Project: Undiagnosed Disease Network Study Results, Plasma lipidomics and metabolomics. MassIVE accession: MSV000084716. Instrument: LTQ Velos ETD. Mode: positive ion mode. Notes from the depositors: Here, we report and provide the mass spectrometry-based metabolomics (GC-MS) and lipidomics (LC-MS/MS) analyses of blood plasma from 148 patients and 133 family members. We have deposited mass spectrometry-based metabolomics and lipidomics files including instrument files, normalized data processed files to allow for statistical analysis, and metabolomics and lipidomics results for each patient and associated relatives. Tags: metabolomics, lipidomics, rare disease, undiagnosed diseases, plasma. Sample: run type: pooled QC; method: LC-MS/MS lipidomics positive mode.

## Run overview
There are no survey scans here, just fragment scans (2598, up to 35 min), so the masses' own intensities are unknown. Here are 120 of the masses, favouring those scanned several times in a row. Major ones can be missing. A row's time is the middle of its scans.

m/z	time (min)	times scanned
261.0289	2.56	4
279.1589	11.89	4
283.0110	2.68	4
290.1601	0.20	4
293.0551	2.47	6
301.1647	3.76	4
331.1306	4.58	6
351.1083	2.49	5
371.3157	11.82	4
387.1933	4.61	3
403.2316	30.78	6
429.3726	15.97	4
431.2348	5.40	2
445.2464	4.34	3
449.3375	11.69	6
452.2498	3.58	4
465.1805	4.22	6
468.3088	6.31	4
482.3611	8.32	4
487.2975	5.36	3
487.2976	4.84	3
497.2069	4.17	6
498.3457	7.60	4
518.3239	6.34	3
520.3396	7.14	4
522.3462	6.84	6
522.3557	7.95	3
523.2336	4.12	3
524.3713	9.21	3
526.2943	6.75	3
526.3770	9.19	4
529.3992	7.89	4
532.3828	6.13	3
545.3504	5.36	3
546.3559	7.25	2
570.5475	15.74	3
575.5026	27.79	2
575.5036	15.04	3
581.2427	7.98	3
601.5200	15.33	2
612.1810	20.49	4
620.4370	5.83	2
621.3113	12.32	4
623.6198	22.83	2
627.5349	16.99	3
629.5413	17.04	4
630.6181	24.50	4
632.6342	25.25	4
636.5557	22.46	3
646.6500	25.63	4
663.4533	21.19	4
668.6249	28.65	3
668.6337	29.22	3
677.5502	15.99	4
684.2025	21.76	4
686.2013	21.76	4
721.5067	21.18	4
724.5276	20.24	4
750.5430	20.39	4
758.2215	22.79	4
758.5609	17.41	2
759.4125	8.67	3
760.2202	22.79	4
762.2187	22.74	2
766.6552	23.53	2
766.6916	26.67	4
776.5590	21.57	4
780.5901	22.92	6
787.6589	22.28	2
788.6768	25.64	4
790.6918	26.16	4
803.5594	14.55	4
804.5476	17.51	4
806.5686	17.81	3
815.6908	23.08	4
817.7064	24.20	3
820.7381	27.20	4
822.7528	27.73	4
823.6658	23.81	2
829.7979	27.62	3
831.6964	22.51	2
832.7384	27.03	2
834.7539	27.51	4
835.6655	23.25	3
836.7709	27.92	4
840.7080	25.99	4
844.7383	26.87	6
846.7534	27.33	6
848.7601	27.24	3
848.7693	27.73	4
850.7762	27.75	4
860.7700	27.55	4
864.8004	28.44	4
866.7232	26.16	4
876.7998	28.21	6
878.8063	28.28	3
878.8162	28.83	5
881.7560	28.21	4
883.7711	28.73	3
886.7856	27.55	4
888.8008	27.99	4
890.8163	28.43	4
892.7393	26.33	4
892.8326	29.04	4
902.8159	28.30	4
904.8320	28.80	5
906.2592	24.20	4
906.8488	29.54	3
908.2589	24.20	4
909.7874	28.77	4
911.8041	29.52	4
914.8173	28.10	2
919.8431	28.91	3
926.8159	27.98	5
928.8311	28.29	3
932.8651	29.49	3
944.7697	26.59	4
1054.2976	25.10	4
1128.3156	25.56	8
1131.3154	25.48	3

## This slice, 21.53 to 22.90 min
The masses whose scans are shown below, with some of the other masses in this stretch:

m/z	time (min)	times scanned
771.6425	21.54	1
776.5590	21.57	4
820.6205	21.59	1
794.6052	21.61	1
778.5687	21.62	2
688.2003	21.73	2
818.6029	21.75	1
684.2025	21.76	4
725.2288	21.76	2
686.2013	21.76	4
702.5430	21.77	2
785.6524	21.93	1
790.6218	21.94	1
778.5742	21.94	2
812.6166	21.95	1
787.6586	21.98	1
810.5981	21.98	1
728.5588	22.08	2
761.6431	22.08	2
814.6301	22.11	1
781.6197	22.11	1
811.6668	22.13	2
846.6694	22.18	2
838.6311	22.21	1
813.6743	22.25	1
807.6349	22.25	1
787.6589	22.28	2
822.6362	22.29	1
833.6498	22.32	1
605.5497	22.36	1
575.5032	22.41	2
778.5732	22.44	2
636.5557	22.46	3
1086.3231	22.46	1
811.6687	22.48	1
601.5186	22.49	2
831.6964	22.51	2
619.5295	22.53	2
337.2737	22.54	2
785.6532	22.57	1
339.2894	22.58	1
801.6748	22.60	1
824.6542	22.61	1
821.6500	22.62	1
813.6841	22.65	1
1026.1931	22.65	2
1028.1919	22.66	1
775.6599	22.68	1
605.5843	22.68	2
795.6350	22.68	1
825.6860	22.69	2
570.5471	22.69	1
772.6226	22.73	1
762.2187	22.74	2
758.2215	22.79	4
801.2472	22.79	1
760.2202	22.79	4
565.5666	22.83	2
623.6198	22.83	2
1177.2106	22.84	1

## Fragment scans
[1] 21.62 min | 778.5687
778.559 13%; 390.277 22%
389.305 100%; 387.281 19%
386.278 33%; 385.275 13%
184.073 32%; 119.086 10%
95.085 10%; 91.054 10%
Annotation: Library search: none. No confident formula. Small ions: 119.086 C9H11+, 95.085 C7H11+, 91.054 C7H7+.

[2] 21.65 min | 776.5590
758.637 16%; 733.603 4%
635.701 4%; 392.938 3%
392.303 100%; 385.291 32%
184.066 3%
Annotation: Ion formula probably C45H79NO7P+. A better scan would help confirm this.

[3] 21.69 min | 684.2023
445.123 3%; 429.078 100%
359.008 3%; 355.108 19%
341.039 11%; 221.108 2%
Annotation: Likely siloxane background ion. A better scan would help confirm this. Estimated probability 0.93.

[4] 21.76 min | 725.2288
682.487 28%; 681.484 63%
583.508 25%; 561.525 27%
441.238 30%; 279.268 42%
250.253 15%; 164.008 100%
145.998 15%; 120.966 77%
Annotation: Ion formula probably C33H41O18+. A better scan would help confirm this. Much of the strong signal is not assigned to this ion.

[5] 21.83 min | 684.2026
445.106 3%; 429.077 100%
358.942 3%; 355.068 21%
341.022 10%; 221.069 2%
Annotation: Likely siloxane background ion. A better scan would help confirm this. Estimated probability 0.93.

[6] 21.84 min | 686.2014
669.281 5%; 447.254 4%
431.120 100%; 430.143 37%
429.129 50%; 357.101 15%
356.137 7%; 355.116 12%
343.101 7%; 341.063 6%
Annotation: Likely siloxane background ion. A better scan would help confirm this. Estimated probability 0.93.

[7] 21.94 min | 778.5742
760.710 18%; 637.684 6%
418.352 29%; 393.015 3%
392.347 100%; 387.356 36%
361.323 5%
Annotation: Ion formula probably C45H81NO7P+. A better scan would help confirm this.

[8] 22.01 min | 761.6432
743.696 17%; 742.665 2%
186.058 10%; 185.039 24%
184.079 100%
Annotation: Ion formula probably C43H88N2O6P+. What was isolated is the M+2 isotope of that ion.

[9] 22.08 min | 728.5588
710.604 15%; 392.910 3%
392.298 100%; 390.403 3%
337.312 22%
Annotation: Ion formula probably C41H79NO7P+.

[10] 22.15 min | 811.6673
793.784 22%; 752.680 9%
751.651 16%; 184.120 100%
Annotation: A weak lead: SM 42:3;O2, C47H91N2O6P, [M+H]+. A better scan would help confirm this. Estimated probability 0.63.
Assigned peaks: 751.651 C45H88N2O4P+

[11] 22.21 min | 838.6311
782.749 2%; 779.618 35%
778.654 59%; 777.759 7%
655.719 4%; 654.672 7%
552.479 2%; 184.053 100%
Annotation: Ion formula probably C48H89NO8P+. A better scan would help confirm this. Estimated probability 0.70.
Assigned peaks: 779.618 C46H86NO6P+•

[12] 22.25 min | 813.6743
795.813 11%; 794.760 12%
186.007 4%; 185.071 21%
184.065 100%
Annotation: Ion formula probably C47H92N2O6P+. What was isolated is the M+2 isotope of that ion. Estimated probability 0.50.

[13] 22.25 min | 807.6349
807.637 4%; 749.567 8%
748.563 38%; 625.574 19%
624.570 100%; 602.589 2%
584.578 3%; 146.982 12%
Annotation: A weak lead: SM 40:2;O2, C45H89N2O6P, [M+Na]+. Estimated probability 0.50.
Assigned peaks: 807.637 precursor | 748.563 C42H80NNaO6P+ | 146.982 C2H5NaO4P+

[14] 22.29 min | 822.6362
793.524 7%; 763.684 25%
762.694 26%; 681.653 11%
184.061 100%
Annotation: Likely formula C48H88NO7P ([M+H]+, ion C48H89NO7P+). A better scan would help confirm this. Estimated probability 0.75.
Assigned peaks: 681.653 C47H85O2+ | 184.061 C8H10NO4+

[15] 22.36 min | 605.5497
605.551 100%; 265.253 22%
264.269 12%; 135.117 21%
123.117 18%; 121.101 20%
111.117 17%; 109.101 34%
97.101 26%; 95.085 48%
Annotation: Likely formula C39H74O5 ([M+H-H2O]+, ion C39H73O4+). Estimated probability 0.95.
Assigned peaks: 605.551 precursor | 265.253 C18H33O+ | 135.117 C10H15+ | 123.117 C9H15+ | 121.101 C9H13+ | 111.117 C8H15+ | 109.101 C8H13+ | 97.101 C7H13+ | 95.085 C7H11+

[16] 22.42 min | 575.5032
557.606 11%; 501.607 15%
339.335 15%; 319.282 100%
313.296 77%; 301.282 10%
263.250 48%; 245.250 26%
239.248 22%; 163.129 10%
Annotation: Ion formula C37H67O4+; adduct and structure open. A better scan would help confirm this.

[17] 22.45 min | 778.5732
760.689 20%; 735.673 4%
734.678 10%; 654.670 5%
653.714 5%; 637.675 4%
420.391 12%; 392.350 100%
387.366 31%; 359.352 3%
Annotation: Ion formula C45H81NO7P+; adduct and structure open. A better scan would help confirm this.

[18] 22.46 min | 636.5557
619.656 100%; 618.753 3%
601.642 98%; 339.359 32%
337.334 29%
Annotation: Ion formula C39H74NO5+; adduct and structure open. A better scan would help confirm this. Much of the strong signal is not assigned to this ion.

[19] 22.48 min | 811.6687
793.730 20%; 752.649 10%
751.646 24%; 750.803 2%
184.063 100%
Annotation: Likely formula C47H91N2O6P ([M+H]+, ion C47H92N2O6P+). A better scan would help confirm this. Estimated probability 0.85.
Assigned peaks: 751.646 C45H88N2O4P+ | 184.063 C11H8N2O+•

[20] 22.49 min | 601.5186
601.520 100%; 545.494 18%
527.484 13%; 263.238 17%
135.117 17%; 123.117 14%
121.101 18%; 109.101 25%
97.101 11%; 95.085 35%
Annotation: Ion formula probably C39H69O4+. Estimated probability 0.85.
Assigned peaks: 601.520 precursor | 545.494 C36H65O3+ | 527.484 C36H63O2+ | 263.238 C18H31O+ | 135.117 C10H15+ | 123.117 C9H15+ | 121.101 C9H13+ | 109.101 C8H13+ | 97.101 C7H13+ | 95.085 C7H11+

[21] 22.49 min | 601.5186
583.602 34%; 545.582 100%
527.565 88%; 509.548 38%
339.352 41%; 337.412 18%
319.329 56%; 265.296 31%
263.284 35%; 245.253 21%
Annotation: Ion formula probably C39H69O4+. A better scan would help confirm this.

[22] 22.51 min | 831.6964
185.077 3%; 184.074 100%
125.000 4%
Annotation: Likely formula C47H95N2O7P ([M+H]+, ion C47H96N2O7P+). Estimated probability 0.85.
Assigned peaks: 184.074 C5H15NO4P+ | 125.000 C2H6O4P+

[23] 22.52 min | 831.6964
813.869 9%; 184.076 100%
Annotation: A weak lead: SM 42:1;O3, C47H95N2O7P, [M+H]+. Estimated probability 0.64.
Assigned peaks: 184.076 C12H10NO+

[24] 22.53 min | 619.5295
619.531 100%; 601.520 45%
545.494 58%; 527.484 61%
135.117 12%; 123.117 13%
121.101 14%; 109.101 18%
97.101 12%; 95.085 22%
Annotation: Likely formula C39H70O5 ([M+H]+, ion C39H71O5+). Estimated probability 0.85.
Assigned peaks: 619.531 precursor | 601.520 C39H69O4+ | 545.494 C36H65O3+ | 527.484 C36H63O2+ | 135.117 C10H15+ | 123.117 C9H15+ | 121.101 C9H13+ | 109.101 C8H13+ | 97.101 C7H13+ | 95.085 C7H11+

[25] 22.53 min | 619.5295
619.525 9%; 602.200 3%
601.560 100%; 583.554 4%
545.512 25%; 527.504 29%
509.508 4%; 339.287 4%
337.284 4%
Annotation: Ion formula probably C39H71O5+. A better scan would help confirm this. Much of the strong signal is not assigned to this ion.

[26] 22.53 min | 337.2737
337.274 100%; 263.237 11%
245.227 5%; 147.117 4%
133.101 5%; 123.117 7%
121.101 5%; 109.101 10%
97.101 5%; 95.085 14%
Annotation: A weak lead: MG 18:2, C21H38O4, [M+H-H2O]+. Estimated probability 0.65.
Assigned peaks: 337.274 precursor | 263.237 C18H31O+ | 245.227 C18H29+ | 147.117 C11H15+ | 133.101 C10H13+ | 123.117 C9H15+ | 121.101 C9H13+ | 109.101 C8H13+ | 97.101 C7H13+ | 95.085 C7H11+

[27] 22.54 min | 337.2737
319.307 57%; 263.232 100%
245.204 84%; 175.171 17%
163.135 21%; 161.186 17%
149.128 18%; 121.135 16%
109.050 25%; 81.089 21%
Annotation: Ion formula probably C21H37O3+.

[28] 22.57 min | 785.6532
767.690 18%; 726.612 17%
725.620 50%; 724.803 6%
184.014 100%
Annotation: Probably SM 40:2;O2, C45H89N2O6P, as [M+H]+. Estimated probability 0.84.
Assigned peaks: 725.620 C44H86O5P+

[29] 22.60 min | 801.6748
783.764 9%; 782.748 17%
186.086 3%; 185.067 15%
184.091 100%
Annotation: Ion formula probably C46H92N2O6P+. What was isolated is the M+2 isotope of that ion.

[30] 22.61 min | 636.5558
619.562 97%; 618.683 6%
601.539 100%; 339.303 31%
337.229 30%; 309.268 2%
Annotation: Ion formula probably C39H74NO5+. A better scan would help confirm this.

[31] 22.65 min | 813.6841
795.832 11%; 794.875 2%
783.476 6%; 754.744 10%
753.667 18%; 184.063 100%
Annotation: Probably SM 42:2;O2, C47H93N2O6P, as [M+H]+. Estimated probability 0.76.
Assigned peaks: 184.063 C11H8N2O+•

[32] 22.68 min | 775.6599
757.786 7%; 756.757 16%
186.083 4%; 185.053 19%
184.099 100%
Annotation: Ion formula probably C44H90N2O6P+. What was isolated is the M+2 isotope of that ion.

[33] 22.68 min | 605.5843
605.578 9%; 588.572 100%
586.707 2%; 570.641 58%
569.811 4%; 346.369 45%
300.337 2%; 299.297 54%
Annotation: Likely inorganic or metal-containing ion. Estimated probability 0.80.

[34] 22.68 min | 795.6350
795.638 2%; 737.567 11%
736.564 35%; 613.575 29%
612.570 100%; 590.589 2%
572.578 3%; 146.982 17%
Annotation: Likely formula C44H89N2O6P ([M+Na]+, ion C44H89N2NaO6P+). Estimated probability 0.78.
Assigned peaks: 795.638 precursor | 736.564 C41H80NNaO6P+ | 146.982 C2H5NaO4P+

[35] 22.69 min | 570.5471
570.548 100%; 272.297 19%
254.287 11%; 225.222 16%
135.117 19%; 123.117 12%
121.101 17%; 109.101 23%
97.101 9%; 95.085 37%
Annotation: Ion formula probably C35H72NO4+. A better scan would help confirm this. Estimated probability 0.77.
Assigned peaks: 570.548 precursor | 225.222 C15H29O+ | 135.117 C10H15+ | 123.117 C9H15+ | 121.101 C9H13+ | 109.101 C8H13+ | 97.101 C7H13+ | 95.085 C7H11+

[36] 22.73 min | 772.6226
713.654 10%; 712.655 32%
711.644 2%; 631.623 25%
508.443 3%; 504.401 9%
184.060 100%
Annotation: Probably PC O-36:2, C44H86NO7P, as [M+H]+. A better scan would help confirm this. Estimated probability 0.76.
Assigned peaks: 184.060 C8H10NO4+

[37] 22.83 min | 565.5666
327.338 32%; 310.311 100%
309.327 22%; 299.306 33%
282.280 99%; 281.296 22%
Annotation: [M+H]+ of C36H72N2O2; probably N-[2-(hexadecanoylamino)ethyl]octadecanamide, CCCCCCCCCCCCCCCCCC(=O)NCCNC(=O)CCCCCCCCCCCCCCC or a near isomer. Estimated probability 0.73.
Assigned peaks: 327.338 C20H43N2O+ | 310.311 C20H40NO+ | 309.327 C20H41N2+ | 299.306 C18H39N2O+ | 282.280 C18H36NO+ | 281.296 C18H37N2+

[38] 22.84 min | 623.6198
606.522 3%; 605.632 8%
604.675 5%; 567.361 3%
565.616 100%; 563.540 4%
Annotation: Likely inorganic or metal-containing ion. A better scan would help confirm this. Estimated probability 0.78.

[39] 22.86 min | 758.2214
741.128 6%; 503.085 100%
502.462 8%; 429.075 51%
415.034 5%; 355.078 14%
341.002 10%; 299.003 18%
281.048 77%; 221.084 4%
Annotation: Likely siloxane background ion. Estimated probability 0.95.

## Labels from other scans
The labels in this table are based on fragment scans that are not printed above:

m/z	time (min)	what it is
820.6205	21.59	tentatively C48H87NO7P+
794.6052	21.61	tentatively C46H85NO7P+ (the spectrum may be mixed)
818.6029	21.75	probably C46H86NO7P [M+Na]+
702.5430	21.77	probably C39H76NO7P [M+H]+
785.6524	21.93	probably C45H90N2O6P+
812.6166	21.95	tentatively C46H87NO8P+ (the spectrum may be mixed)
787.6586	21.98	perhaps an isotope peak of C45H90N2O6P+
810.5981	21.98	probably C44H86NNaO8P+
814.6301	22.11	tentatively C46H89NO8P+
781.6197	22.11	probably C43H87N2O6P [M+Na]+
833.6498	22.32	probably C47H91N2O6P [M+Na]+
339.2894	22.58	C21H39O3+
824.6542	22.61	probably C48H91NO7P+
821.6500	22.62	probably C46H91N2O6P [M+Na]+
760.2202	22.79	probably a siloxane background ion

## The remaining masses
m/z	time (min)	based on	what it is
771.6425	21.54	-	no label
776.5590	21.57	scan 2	tentatively C45H79NO7P+
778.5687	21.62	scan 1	no label
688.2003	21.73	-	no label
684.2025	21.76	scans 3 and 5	probably a siloxane background ion
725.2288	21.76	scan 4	tentatively C33H41O18+ (the spectrum may be mixed)
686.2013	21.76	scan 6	probably a siloxane background ion
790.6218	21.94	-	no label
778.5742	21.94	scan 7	tentatively C45H81NO7P+
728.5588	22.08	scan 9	tentatively C41H79NO7P+
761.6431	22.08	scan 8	perhaps an isotope peak of C43H88N2O6P+
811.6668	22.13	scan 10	tentatively SM 42:3;O2, C47H91N2O6P [M+H]+
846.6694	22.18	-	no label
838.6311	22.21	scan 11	tentatively C48H89NO8P+
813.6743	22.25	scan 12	perhaps an isotope peak of C47H92N2O6P+
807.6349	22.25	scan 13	tentatively SM 40:2;O2, C45H89N2O6P [M+Na]+
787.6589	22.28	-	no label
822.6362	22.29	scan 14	probably C48H88NO7P [M+H]+
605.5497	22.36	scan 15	probably C39H74O5 [M+H-H2O]+
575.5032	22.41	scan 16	probably C37H67O4+
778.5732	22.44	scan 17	probably C45H81NO7P+
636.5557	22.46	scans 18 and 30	probably C39H74NO5+ (the spectrum may be mixed)
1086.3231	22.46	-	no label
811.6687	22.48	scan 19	probably C47H91N2O6P [M+H]+
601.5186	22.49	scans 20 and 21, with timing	probably [M+H-H2O]+ of the molecule that gives 619.5295 (C39H70O5)
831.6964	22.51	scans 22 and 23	tentatively SM 42:1;O3, C47H95N2O7P [M+H]+
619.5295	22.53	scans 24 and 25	probably C39H70O5 [M+H]+
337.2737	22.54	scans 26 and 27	tentatively MG 18:2, C21H38O4 [M+H-H2O]+
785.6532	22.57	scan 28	likely SM 40:2;O2, C45H89N2O6P [M+H]+
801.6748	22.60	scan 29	perhaps an isotope peak of C46H92N2O6P+
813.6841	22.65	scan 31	likely SM 42:2;O2, C47H93N2O6P [M+H]+
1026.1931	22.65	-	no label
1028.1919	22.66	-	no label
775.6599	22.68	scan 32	perhaps an isotope peak of C44H90N2O6P+
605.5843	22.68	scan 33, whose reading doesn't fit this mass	no label
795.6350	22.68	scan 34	probably C44H89N2O6P [M+Na]+
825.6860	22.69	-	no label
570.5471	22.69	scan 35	tentatively C35H72NO4+
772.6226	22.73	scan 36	likely PC O-36:2, C44H86NO7P [M+H]+
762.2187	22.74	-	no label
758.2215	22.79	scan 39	probably a siloxane background ion
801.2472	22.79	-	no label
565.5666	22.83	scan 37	likely N-[2-(hexadecanoylamino)ethyl]octadecanamide or an isomer, C36H72N2O2 [M+H]+, usually a lab contaminant
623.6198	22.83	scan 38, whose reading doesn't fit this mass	no label
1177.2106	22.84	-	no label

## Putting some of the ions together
- At 22.53 min, 2 masses probably come from one molecule, C39H70O5: 619.5295 [M+H]+ and 601.5186 [M+H-H2O]+.